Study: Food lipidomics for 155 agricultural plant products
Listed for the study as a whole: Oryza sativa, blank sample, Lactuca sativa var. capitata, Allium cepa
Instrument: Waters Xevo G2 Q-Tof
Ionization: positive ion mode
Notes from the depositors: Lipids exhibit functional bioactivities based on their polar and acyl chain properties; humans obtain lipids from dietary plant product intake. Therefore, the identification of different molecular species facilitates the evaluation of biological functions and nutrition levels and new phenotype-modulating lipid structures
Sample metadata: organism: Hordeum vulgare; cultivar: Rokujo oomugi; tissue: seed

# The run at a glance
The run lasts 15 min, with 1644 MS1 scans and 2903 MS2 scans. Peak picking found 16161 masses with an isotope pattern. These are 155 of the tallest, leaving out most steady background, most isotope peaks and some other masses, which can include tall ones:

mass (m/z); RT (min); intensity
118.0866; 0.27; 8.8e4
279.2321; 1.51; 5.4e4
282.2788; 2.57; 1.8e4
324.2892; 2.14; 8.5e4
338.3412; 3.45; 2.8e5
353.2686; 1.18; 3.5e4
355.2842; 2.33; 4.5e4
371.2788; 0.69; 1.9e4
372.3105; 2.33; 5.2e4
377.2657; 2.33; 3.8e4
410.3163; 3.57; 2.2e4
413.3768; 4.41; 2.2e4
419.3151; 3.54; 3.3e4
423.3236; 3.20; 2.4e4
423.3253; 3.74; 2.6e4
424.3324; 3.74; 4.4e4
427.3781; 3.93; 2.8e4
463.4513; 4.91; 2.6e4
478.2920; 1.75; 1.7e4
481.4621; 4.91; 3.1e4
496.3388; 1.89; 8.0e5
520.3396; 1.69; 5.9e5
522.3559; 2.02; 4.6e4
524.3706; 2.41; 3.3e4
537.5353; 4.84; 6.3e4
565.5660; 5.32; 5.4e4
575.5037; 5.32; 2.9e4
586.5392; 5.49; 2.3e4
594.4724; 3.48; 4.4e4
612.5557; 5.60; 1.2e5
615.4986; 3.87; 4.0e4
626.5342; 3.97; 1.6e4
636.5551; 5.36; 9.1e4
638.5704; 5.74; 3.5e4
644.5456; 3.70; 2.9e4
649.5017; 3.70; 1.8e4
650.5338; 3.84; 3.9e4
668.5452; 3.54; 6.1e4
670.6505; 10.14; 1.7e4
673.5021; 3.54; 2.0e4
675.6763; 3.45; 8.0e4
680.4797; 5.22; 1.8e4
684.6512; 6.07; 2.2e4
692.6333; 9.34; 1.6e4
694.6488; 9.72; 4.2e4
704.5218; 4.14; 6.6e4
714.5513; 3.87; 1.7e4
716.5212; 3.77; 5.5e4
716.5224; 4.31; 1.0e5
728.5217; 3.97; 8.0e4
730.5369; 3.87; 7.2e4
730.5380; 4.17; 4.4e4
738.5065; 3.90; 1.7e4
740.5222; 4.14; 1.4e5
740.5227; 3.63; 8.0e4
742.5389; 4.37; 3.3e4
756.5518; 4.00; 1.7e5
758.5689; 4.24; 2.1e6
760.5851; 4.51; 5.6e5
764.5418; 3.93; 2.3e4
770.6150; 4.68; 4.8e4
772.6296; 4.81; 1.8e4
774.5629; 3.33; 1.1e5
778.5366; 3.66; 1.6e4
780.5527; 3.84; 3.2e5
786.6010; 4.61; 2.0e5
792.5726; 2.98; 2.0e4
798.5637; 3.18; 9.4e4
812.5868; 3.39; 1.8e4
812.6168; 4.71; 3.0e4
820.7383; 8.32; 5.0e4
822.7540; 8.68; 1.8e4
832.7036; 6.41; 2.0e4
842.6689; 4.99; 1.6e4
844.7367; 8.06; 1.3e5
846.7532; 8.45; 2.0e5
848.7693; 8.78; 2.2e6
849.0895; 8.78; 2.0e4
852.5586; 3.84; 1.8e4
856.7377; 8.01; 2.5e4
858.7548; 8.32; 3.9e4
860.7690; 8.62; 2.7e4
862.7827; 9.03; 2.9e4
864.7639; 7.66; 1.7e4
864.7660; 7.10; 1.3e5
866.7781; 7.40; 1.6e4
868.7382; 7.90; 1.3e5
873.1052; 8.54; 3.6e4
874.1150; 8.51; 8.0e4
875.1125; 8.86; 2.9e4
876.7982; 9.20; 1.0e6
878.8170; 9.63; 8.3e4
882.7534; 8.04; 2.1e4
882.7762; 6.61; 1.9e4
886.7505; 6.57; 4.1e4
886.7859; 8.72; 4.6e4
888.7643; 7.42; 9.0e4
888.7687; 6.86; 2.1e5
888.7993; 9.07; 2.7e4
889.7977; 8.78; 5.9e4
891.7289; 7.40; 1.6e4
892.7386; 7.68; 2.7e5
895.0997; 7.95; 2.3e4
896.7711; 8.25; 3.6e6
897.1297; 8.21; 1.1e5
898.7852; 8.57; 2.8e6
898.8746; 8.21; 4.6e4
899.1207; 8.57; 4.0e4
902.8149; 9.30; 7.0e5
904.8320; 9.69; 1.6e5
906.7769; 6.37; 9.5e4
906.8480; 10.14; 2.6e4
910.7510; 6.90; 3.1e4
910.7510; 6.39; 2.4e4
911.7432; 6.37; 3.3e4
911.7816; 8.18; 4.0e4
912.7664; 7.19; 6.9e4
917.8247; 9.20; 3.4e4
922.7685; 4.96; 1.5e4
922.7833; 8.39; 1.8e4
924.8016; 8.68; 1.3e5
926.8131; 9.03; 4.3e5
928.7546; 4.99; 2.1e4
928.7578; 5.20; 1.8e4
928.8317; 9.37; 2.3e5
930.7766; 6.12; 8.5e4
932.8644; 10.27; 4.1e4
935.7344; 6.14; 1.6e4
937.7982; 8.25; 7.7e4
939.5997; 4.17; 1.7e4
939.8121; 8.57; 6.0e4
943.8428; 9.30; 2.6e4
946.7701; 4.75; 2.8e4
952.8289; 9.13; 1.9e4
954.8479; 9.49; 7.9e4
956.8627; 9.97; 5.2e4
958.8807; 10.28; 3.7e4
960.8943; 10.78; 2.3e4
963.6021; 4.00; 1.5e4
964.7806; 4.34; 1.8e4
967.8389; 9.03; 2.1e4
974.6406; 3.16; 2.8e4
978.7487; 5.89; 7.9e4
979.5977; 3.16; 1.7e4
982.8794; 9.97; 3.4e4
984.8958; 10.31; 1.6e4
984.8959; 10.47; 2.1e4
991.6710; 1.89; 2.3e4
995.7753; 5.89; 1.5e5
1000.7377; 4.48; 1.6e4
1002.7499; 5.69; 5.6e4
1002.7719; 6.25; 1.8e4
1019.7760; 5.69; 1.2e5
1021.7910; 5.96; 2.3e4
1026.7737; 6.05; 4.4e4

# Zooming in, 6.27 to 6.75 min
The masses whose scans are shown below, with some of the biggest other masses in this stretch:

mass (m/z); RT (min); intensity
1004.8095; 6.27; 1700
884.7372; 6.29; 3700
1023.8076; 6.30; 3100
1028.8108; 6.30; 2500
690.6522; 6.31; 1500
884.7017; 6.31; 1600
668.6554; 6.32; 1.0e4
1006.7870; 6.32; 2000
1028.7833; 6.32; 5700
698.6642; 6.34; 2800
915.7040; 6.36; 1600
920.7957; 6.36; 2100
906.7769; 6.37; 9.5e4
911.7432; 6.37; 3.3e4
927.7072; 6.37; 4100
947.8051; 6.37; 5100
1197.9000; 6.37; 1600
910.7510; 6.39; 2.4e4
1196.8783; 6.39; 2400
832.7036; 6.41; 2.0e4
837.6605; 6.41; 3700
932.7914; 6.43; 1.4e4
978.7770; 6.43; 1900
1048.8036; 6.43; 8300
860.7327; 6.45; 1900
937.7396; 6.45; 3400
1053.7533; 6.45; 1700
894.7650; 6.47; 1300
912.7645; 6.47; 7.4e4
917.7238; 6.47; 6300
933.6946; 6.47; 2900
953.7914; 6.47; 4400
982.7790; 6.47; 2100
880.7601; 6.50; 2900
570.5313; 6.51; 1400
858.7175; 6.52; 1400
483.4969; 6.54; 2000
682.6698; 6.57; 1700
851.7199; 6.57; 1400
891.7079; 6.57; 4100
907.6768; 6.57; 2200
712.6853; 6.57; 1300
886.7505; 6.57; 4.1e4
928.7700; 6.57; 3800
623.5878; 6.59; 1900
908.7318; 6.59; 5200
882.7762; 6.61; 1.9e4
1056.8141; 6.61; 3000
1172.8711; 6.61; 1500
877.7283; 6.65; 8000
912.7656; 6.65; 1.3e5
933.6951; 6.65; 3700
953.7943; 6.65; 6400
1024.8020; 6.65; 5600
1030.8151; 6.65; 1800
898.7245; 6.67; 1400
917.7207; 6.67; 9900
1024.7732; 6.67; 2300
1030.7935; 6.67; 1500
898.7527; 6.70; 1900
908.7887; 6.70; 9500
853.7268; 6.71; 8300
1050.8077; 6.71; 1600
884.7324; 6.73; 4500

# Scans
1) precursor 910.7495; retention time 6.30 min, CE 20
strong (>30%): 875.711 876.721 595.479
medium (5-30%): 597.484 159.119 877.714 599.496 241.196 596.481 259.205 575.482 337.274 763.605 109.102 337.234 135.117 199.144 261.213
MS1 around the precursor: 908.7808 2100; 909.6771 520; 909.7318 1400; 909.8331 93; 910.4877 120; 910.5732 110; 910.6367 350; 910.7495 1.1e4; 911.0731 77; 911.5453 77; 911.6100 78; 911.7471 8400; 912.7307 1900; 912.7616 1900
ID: Composition C57H100NO7+; not identified further. (p = 0.99). Likely class: Glycerolipids.
Fragment ions:
875.711 C57H95O6+ loss of H2O + NH3
597.484 C39H65O4+
575.482 C40H63O2+
337.274 C21H37O3+
259.205 C18H27O+
241.196 C18H25+
135.117 C10H15+
109.102 C8H13+

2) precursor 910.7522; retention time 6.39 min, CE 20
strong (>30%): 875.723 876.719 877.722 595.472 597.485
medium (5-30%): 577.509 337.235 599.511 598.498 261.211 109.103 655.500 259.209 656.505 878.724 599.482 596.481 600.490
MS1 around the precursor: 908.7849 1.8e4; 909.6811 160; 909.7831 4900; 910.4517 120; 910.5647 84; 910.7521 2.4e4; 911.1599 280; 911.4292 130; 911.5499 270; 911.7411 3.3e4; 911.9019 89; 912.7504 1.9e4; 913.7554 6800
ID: Tentative composition C57H100NO7+. (p = 0.79). Likely class: Glycerolipids.
Fragment ions:
597.485 C39H65O4+
595.472 C39H63O4+
337.235 C20H33O4+

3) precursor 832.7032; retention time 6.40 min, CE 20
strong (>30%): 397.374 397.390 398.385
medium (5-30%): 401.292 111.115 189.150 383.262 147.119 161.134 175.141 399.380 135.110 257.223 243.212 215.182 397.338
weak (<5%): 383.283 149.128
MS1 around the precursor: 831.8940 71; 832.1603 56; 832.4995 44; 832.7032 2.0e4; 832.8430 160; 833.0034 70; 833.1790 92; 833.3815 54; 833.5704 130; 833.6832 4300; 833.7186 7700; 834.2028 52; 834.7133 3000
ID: Composition C51H94NO7+; not identified further. A better scan would help confirm this.

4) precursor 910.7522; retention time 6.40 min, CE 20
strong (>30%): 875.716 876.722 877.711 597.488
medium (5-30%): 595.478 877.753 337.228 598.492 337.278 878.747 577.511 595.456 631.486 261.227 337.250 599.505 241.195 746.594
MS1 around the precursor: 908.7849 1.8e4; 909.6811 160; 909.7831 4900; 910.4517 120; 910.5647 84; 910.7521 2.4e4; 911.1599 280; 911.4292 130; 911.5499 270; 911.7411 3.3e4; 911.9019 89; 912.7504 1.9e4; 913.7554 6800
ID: Composition C57H100NO7+; not identified further. (p = 0.99). Likely class: Glycerolipids.
Fragment ions:
875.716 C57H95O6+ loss of H2O + NH3
746.594 C45H80NO7+
599.505 C39H67O4+
597.488 C39H65O4+
595.456 C35H63O7+
241.195 C18H25+

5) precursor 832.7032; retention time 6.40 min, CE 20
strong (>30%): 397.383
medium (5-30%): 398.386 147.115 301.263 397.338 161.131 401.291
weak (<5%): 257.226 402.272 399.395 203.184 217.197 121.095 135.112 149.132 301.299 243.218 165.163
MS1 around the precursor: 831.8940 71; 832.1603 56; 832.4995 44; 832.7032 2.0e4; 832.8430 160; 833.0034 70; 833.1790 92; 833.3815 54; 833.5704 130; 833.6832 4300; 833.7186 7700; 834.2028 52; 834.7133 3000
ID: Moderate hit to Sitoindoside I, CCCCCCCCCCCCCCCC(=O)OCC1OC(OC2CCC3(C)C(=CCC4C3CCC3(C)C(C(C)CCC(CC)C(C)C)CCC43)C2)C(O)C(O)C1O; C51H90O7 as [M+NH4]+. The formula is firmer than the structure. Chain, branch and double-bond positions are not determined. Class: Steroids and steroid derivatives.
Fragment ions:
401.291 C22H41O6+
399.395 C29H51+
397.383 C29H49+
257.226 C19H29+
165.163 C12H21+
161.131 C12H17+
149.132 C11H17+

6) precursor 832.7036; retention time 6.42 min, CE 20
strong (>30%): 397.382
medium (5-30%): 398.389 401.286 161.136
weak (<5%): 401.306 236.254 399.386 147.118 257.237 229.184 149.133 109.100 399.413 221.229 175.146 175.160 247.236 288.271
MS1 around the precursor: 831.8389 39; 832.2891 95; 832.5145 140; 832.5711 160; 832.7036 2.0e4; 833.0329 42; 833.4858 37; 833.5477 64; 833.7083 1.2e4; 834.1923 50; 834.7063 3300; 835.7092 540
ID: Formula C51H90O7, ion [M+NH4]+. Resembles Sitoindoside I (CCCCCCCCCCCCCCCC(=O)OCC1OC(OC2CCC3(C)C(=CCC4C3CCC3(C)C(C(C)CCC(CC)C(C)C)CCC43)C2)C(O)C(O)C1O) but not peak for peak; possibly an isomer. Chain isomers are possible. (Lipids and lipid-like molecules > Steroids and steroid derivatives).
Fragment ions:
401.286 C29H37O+
397.382 C29H49+
149.133 C11H17+
147.118 C11H15+
109.100 C8H13+

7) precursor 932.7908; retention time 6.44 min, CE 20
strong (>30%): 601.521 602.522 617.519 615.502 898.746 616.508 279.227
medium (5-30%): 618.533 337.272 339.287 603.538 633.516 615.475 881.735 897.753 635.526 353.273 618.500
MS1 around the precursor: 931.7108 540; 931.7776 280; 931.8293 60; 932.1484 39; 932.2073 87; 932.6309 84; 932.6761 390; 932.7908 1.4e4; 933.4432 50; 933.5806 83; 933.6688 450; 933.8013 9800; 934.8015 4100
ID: Tentative composition C57H106NO8+. (p = 0.74). Likely class: Glycerolipids.
Fragment ions:
898.746 C56H100NO7+
897.753 C57H101O7+ loss of H2O + NH3
635.526 C39H71O6+
618.533 C35H72NO7+
617.519 C39H69O5+
615.502 C39H67O5+
603.538 C39H71O4+
601.521 C39H69O4+
339.287 C21H39O3+
337.272 C21H37O3+

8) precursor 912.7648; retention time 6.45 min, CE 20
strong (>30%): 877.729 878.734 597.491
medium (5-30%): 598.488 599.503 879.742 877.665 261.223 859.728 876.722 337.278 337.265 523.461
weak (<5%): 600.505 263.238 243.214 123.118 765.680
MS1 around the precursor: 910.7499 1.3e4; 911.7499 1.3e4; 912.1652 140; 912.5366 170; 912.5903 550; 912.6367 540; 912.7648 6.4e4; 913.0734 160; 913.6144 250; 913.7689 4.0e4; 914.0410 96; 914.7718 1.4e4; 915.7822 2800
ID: Composition C57H102NO7+; not identified further. (p = 0.99). Likely class: Glycerolipids.
Fragment ions:
877.729 C57H97O6+ loss of H2O + NH3
599.503 C39H67O4+
598.488 C38H64NO4+
597.491 C39H65O4+
263.238 C18H31O+
261.223 C18H29O+

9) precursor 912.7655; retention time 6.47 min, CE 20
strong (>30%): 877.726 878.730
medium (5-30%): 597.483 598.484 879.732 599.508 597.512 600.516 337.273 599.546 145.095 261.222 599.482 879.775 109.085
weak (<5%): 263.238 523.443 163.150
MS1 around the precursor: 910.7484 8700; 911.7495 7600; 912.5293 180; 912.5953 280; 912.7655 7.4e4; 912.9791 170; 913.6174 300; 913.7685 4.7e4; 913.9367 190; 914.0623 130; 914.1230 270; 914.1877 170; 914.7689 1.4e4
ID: Composition C57H102NO7+; not identified further. (p = 0.99). Likely class: Glycerolipids.
Fragment ions:
878.730 C56H96NO6+
877.726 C57H97O6+ loss of H2O + NH3
600.516 C35H70NO6+
599.508 C39H67O4+
598.484 C38H64NO4+
597.483 C39H65O4+
337.273 C21H37O3+
263.238 C18H31O+
261.222 C18H29O+

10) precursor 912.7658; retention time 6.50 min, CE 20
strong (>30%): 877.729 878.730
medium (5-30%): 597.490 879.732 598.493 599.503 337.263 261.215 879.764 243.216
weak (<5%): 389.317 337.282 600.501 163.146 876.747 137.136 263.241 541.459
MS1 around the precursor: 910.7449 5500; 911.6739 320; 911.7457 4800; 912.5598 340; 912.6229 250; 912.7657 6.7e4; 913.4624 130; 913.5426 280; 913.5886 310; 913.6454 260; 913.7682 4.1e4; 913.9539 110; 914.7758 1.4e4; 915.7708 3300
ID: Composition C57H102NO7+; not identified further. (p = 0.99). Likely class: Glycerolipids.
Fragment ions:
878.730 C56H96NO6+
877.729 C57H97O6+ loss of H2O + NH3
599.503 C39H67O4+
597.490 C39H65O4+

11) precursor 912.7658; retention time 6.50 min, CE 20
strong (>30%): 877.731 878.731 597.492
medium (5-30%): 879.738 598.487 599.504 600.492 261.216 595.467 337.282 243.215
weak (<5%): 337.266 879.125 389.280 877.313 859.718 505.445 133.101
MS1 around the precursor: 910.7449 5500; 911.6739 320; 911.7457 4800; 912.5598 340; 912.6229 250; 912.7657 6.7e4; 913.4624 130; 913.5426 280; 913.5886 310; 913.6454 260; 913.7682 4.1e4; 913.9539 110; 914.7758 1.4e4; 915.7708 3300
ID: Composition C57H102NO7+; not identified further. (p = 0.99). Likely class: Glycerolipids.
Fragment ions:
878.731 C56H96NO6+
877.731 C57H97O6+ loss of H2O + NH3
599.504 C39H67O4+
598.487 C38H64NO4+
597.492 C39H65O4+
595.467 C39H63O4+

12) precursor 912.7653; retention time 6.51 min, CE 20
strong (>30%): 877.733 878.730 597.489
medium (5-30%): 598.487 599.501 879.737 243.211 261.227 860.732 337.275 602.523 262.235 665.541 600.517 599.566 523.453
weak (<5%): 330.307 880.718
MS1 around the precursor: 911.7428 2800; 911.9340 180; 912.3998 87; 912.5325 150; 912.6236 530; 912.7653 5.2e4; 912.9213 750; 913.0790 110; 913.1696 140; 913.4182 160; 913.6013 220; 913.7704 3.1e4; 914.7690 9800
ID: Composition C57H102NO7+; not identified further. (p = 0.99). Likely class: Glycerolipids.
Fragment ions:
878.730 C56H96NO6+
877.733 C57H97O6+ loss of H2O + NH3
860.732 C53H98NO7+ loss of C4H4
665.541 C40H73O7+
600.517 C35H70NO6+
599.501 C39H67O4+
598.487 C38H64NO4+
597.489 C39H65O4+
523.453 C36H59O2+
337.275 C21H37O3+
243.211 C18H27+

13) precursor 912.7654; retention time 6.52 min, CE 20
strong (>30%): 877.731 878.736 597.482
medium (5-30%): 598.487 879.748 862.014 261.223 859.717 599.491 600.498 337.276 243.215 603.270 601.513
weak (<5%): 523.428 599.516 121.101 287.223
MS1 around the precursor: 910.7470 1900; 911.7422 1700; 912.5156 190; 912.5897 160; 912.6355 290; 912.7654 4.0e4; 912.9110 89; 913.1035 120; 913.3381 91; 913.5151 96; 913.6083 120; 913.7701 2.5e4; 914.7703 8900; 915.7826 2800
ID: Composition C57H102NO7+; not identified further. (p = 0.99). Likely class: Glycerolipids.
Fragment ions:
877.731 C57H97O6+ loss of H2O + NH3
859.717 C57H95O5+ loss of 2 H2O + NH3
600.498 C38H66NO4+
598.487 C38H64NO4+
287.223 C16H31O4+
261.223 C18H29O+
121.101 C9H13+

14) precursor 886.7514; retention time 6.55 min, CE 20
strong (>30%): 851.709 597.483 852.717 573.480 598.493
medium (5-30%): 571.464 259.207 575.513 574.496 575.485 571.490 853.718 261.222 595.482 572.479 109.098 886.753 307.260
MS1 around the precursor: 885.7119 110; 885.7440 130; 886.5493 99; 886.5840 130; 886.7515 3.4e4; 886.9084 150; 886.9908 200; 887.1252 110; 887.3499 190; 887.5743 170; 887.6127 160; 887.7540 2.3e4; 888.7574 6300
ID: Composition C55H100NO7+; not identified further. (p = 0.98). Likely class: Glycerolipids.
Fragment ions:
886.753 C55H100NO7+ precursor
851.709 C55H95O6+ loss of H2O + NH3
597.483 C39H65O4+
571.490 C34H67O6+
261.222 C18H29O+
259.207 C18H27O+

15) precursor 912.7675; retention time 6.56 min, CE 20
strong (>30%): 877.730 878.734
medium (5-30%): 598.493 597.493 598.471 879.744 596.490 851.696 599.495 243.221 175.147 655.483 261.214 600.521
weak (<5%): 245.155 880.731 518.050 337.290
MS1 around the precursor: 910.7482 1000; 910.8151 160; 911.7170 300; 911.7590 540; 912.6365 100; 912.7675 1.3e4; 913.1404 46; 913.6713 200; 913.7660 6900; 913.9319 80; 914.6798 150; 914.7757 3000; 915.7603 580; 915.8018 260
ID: Composition C57H102NO7+; not identified further. (p = 0.99). Likely class: Glycerolipids.
Fragment ions:
877.730 C57H97O6+ loss of H2O + NH3
600.521 C35H70NO6+
598.471 C34H64NO7+
596.490 C35H66NO6+
337.290 C25H37+
245.155 C16H21O2+
175.147 C13H19+

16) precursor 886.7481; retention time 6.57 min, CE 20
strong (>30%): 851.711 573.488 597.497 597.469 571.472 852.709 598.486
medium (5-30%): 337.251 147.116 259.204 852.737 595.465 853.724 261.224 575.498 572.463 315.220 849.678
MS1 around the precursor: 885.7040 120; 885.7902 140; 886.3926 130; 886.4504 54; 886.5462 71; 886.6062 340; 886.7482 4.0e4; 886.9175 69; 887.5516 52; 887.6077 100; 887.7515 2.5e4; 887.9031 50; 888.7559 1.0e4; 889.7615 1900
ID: Tentative composition C55H100NO7+. (p = 0.79). Likely class: Glycerolipids.
Fragment ions:
852.709 C54H94NO6+
851.711 C55H95O6+ loss of H2O + NH3
598.486 C38H64NO4+
597.469 C35H65O7+
573.488 C37H65O4+
571.472 C37H63O4+
337.251 C24H33O+
259.204 C18H27O+
147.116 C11H15+

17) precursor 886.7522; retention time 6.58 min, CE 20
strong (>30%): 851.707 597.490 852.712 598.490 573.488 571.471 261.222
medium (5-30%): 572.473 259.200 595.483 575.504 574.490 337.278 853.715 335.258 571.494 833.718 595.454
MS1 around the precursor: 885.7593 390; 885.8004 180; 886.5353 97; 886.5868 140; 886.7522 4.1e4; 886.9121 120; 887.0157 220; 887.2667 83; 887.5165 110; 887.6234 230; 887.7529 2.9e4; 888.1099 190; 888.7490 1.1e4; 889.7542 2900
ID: Composition C55H100NO7+; not identified further. (p = 0.98). Likely class: Glycerolipids.
Fragment ions:
852.712 C54H94NO6+
851.707 C55H95O6+ loss of H2O + NH3
833.718 C52H97O7+ loss of C3H3N
597.490 C39H65O4+
595.454 C35H63O7+
575.504 C37H67O4+
573.488 C37H65O4+
571.494 C34H67O6+
571.471 C37H63O4+
335.258 C21H35O3+
261.222 C18H29O+

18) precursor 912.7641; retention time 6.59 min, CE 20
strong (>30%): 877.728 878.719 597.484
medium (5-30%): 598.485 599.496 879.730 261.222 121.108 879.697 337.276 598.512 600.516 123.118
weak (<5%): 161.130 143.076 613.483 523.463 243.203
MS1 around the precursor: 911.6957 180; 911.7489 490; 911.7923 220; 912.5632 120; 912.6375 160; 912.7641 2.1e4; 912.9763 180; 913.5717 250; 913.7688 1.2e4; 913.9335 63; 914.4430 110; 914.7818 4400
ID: Composition C57H102NO7+; not identified further. (p = 0.99). Likely class: Glycerolipids.
Fragment ions:
878.719 C56H96NO6+
877.728 C57H97O6+ loss of H2O + NH3
613.483 C39H65O5+
600.516 C35H70NO6+
598.485 C38H64NO4+
597.484 C39H65O4+
337.276 C21H37O3+
261.222 C18H29O+
123.118 C9H15+

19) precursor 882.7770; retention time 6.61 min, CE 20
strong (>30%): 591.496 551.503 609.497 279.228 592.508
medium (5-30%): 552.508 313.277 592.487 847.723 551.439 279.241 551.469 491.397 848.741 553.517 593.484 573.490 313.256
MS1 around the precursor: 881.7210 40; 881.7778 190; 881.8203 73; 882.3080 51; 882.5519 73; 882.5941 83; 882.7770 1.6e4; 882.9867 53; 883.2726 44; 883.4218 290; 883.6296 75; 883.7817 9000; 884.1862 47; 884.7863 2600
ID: Tentative composition C53H104NO8+. (p = 0.89).
Fragment ions:
848.741 C52H98NO7+
553.517 C35H69O4+
551.503 C35H67O4+
551.469 C34H63O5+
491.397 C27H55O7+

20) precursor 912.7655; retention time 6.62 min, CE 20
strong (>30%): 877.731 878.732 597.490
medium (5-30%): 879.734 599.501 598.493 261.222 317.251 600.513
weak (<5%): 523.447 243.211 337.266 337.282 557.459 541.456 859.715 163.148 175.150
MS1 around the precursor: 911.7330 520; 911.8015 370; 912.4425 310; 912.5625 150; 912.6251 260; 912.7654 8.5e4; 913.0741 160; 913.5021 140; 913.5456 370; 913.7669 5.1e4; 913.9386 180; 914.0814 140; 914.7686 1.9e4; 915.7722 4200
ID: Composition C57H102NO7+; not identified further. (p = 0.99). Likely class: Glycerolipids.
Fragment ions:
877.731 C57H97O6+ loss of H2O + NH3
599.501 C39H67O4+
597.490 C39H65O4+
523.447 C36H59O2+
261.222 C18H29O+
243.211 C18H27+

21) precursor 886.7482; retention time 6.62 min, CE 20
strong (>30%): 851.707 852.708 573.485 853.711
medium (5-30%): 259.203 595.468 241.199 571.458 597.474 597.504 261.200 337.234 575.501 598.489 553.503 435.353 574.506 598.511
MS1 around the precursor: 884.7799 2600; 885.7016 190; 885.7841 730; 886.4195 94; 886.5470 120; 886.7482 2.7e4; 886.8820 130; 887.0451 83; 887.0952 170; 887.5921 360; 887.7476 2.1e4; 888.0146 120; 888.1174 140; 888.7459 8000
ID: Composition C55H100NO7+; not identified further. (p = 0.99). Likely class: Glycerolipids.
Fragment ions:
852.708 C54H94NO6+
851.707 C55H95O6+ loss of H2O + NH3
597.504 C36H69O6+
597.474 C35H65O7+
575.501 C37H67O4+
574.506 C33H68NO6+
573.485 C37H65O4+
571.458 C33H63O7+

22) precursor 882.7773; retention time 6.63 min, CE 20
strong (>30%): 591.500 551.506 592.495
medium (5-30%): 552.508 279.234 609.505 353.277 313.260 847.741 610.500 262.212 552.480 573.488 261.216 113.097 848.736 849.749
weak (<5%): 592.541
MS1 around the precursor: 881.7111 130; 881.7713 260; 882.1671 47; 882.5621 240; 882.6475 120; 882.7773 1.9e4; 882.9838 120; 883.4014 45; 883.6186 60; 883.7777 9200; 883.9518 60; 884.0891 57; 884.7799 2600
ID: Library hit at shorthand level: TG 50:1;O2 | C53H100O8 | [M+NH4]+. Belongs to triacylglycerol.
Fragment ions:
848.736 C52H98NO7+
847.741 C53H99O7+ loss of H2O + NH3
610.500 C36H68NO6+
609.505 C37H69O6+
551.506 C35H67O4+
113.097 C7H13O+

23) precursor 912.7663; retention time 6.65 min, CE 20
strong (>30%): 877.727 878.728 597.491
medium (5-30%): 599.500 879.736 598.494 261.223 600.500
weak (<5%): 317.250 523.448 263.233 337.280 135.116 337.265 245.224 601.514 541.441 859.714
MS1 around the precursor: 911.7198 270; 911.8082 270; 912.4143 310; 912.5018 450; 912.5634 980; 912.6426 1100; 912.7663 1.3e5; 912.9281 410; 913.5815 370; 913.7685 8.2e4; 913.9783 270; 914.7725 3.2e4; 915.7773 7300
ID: Composition C57H102NO7+; not identified further. (p = 0.99). Likely class: Glycerolipids.
Fragment ions:
878.728 C56H96NO6+
877.727 C57H97O6+ loss of H2O + NH3
600.500 C38H66NO4+
599.500 C39H67O4+
597.491 C39H65O4+
523.448 C36H59O2+
317.250 C21H33O2+
261.223 C18H29O+

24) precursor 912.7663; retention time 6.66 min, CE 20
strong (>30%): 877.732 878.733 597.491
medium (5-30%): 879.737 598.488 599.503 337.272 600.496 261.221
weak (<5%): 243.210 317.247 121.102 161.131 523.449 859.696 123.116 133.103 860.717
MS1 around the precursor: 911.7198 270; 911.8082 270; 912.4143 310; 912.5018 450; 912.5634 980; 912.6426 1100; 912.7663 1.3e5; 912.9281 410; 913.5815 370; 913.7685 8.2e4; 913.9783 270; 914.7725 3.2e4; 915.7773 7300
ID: Tentative composition C57H102NO7+.
Fragment ions:
877.732 C57H97O6+ loss of H2O + NH3
600.496 C38H66NO4+
599.503 C39H67O4+
598.488 C38H64NO4+
597.491 C39H65O4+
337.272 C21H37O3+
261.221 C18H29O+
243.210 C18H27+

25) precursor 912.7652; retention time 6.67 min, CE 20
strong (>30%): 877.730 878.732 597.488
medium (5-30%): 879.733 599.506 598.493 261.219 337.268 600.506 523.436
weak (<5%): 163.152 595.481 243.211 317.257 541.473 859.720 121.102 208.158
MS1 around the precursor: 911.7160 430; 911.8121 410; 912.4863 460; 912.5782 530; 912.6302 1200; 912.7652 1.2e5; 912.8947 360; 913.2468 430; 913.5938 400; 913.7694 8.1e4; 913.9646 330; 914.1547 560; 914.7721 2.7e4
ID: Composition C57H102NO7+; not identified further. (p = 0.99). Likely class: Glycerolipids.
Fragment ions:
877.730 C57H97O6+ loss of H2O + NH3
599.506 C39H67O4+
597.488 C39H65O4+
523.436 C32H59O5+
243.211 C18H27+

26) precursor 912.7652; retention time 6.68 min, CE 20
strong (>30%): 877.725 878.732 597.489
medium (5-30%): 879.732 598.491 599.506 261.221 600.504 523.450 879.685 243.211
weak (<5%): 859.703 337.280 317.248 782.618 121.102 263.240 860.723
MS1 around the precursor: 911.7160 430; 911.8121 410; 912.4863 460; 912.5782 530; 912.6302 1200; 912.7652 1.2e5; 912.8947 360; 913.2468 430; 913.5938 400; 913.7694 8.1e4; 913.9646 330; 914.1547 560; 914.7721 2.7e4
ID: Composition C57H102NO7+; not identified further. (p = 0.99). Likely class: Glycerolipids.
Fragment ions:
877.725 C57H97O6+ loss of H2O + NH3
600.504 C38H66NO4+
599.506 C39H67O4+
597.489 C39H65O4+
523.450 C36H59O2+
317.248 C21H33O2+
261.221 C18H29O+
243.211 C18H27+
121.102 C9H13+

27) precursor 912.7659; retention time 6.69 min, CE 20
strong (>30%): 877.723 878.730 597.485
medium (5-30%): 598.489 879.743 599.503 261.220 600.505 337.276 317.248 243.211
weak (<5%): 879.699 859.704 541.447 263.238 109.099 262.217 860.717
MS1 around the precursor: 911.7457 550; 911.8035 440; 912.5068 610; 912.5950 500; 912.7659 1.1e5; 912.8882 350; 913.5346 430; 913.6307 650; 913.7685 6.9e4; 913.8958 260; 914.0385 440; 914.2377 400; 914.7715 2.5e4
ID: Composition C57H102NO7+; not identified further. (p = 0.99). Likely class: Glycerolipids.
Fragment ions:
878.730 C56H96NO6+
877.723 C57H97O6+ loss of H2O + NH3
599.503 C39H67O4+
597.485 C39H65O4+
541.447 C32H61O6+
317.248 C21H33O2+
263.238 C18H31O+
261.220 C18H29O+
243.211 C18H27+

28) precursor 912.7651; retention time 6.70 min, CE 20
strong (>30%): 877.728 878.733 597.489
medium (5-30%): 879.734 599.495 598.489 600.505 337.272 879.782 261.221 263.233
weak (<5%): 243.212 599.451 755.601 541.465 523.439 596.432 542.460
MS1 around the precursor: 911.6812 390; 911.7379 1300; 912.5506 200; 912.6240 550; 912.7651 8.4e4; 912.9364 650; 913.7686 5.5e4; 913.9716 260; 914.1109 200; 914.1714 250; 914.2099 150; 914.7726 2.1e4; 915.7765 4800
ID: Composition C57H102NO7+; not identified further. (p = 0.99). Likely class: Glycerolipids.
Fragment ions:
877.728 C57H97O6+ loss of H2O + NH3
597.489 C39H65O4+
337.272 C21H37O3+
261.221 C18H29O+
243.212 C18H27+

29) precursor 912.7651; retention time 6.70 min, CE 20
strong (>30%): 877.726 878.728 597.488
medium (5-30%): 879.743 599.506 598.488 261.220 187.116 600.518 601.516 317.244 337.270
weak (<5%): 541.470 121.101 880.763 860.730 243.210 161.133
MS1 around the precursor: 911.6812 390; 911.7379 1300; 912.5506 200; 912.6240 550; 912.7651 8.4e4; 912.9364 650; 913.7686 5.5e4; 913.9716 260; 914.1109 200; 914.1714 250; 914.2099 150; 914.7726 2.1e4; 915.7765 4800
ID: Composition C57H102NO7+; not identified further. (p = 0.99). Likely class: Glycerolipids.
Fragment ions:
878.728 C56H96NO6+
877.726 C57H97O6+ loss of H2O + NH3
601.516 C39H69O4+
600.518 C35H70NO6+
599.506 C39H67O4+
598.488 C38H64NO4+
597.488 C39H65O4+
261.220 C18H29O+
121.101 C9H13+

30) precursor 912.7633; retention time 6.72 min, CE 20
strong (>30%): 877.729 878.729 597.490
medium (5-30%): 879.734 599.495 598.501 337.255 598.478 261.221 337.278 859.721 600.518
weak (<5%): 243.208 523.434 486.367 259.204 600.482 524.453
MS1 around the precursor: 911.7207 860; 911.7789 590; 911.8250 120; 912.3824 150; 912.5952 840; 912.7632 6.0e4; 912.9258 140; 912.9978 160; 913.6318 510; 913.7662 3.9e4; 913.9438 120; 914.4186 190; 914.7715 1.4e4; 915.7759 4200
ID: Composition C57H102NO7+; not identified further. (p = 0.99). Likely class: Glycerolipids.
Fragment ions:
878.729 C56H96NO6+
877.729 C57H97O6+ loss of H2O + NH3
859.721 C57H95O5+ loss of 2 H2O + NH3
600.518 C35H70NO6+
598.501 C35H68NO6+
597.490 C39H65O4+
523.434 C32H59O5+
337.255 C24H33O+
261.221 C18H29O+
259.204 C18H27O+

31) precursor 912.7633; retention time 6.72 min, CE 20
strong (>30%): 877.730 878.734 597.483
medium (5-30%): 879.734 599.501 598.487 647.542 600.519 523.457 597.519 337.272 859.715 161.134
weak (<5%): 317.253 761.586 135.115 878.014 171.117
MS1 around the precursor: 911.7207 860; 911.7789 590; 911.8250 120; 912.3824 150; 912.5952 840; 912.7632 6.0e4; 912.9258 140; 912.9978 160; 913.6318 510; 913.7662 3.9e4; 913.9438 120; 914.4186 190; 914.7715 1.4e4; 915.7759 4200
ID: Composition C57H102NO7+; not identified further. (p = 0.99). Likely class: Glycerolipids.
Fragment ions:
877.730 C57H97O6+ loss of H2O + NH3
859.715 C57H95O5+ loss of 2 H2O + NH3
600.519 C35H70NO6+
599.501 C39H67O4+
597.483 C39H65O4+
337.272 C21H37O3+
161.134 C12H17+

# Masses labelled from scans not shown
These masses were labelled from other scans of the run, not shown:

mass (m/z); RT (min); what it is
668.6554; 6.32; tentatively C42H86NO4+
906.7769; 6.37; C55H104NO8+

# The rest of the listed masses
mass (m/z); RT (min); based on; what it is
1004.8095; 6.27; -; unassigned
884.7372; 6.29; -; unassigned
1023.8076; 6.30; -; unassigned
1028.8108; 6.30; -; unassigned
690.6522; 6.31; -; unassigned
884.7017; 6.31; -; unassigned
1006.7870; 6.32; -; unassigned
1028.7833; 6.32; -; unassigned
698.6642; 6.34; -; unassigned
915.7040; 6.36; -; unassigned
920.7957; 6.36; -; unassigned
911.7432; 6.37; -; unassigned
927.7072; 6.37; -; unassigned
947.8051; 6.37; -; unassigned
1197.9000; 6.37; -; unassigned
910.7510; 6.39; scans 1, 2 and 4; C57H100NO7+
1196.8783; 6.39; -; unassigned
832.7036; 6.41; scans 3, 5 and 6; tentatively Sitoindoside I or an isomer, C51H90O7 [M+NH4]+
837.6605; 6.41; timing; probably [M+Na]+ of the molecule that gives 832.7036 (tentatively Sitoindoside I or an isomer)
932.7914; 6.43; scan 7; tentatively C57H106NO8+
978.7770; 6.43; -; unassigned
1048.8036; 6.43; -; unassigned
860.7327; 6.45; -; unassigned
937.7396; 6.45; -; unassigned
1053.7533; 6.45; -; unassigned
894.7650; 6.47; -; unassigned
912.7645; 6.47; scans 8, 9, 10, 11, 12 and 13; C57H102NO7+, which with 917.7238 and 933.6946 fits [M+NH4]+ of C57H98O7
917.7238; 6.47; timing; probably [M+Na]+ of the molecule that gives 912.7645 (C57H98O7)
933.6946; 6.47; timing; probably [M+K]+ of the molecule that gives 912.7645 (C57H98O7)
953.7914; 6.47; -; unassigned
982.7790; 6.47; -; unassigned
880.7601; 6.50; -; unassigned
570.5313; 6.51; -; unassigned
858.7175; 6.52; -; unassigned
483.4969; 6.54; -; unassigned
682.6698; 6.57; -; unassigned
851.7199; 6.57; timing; probably [M+H-H2O]+ of the molecule that gives 886.7505 (C55H96O7)
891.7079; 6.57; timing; probably [M+Na]+ of the molecule that gives 886.7505 (C55H96O7)
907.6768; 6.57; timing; probably [M+K]+ of the molecule that gives 886.7505 (C55H96O7)
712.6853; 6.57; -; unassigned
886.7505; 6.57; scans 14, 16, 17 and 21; C55H100NO7+, which with 891.7079, 907.6768 and 851.7199 fits [M+NH4]+ of C55H96O7
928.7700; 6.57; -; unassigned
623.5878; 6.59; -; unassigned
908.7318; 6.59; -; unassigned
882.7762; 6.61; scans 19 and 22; putatively TG 50:1;O2, C53H100O8 [M+NH4]+
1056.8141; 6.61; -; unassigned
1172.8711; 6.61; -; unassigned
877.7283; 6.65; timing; probably [M+H-H2O]+ of the molecule that gives 912.7656 (C57H98O7)
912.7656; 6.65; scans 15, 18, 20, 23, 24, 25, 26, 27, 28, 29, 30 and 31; C57H102NO7+, which with 917.7207, 933.6951 and 877.7283 fits [M+NH4]+ of C57H98O7
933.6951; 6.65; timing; probably [M+K]+ of the molecule that gives 912.7656 (C57H98O7)
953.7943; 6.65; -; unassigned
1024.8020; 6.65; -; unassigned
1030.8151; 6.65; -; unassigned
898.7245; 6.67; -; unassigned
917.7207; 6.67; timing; probably [M+Na]+ of the molecule that gives 912.7656 (C57H98O7)
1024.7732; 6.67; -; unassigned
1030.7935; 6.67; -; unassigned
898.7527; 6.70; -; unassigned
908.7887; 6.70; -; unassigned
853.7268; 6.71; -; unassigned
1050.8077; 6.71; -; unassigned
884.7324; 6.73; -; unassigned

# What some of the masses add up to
- At 6.41 min, 2 masses probably come from one molecule, tentatively Sitoindoside I or an isomer (C51H90O7): 832.7036 [M+NH4]+ and 837.6605 [M+Na]+.
- At 6.47 min, 3 masses probably come from one molecule, C57H98O7: 912.7645 [M+NH4]+, 917.7238 [M+Na]+ and 933.6946 [M+K]+.
- At 6.57 min, 4 masses probably come from one molecule, C55H96O7: 886.7505 [M+NH4]+, 891.7079 [M+Na]+, 907.6768 [M+K]+ and 851.7199 [M+H-H2O]+.
- At 6.65 min, 4 masses probably come from one molecule, C57H98O7: 912.7656 [M+NH4]+, 917.7207 [M+Na]+, 933.6951 [M+K]+ and 877.7283 [M+H-H2O]+.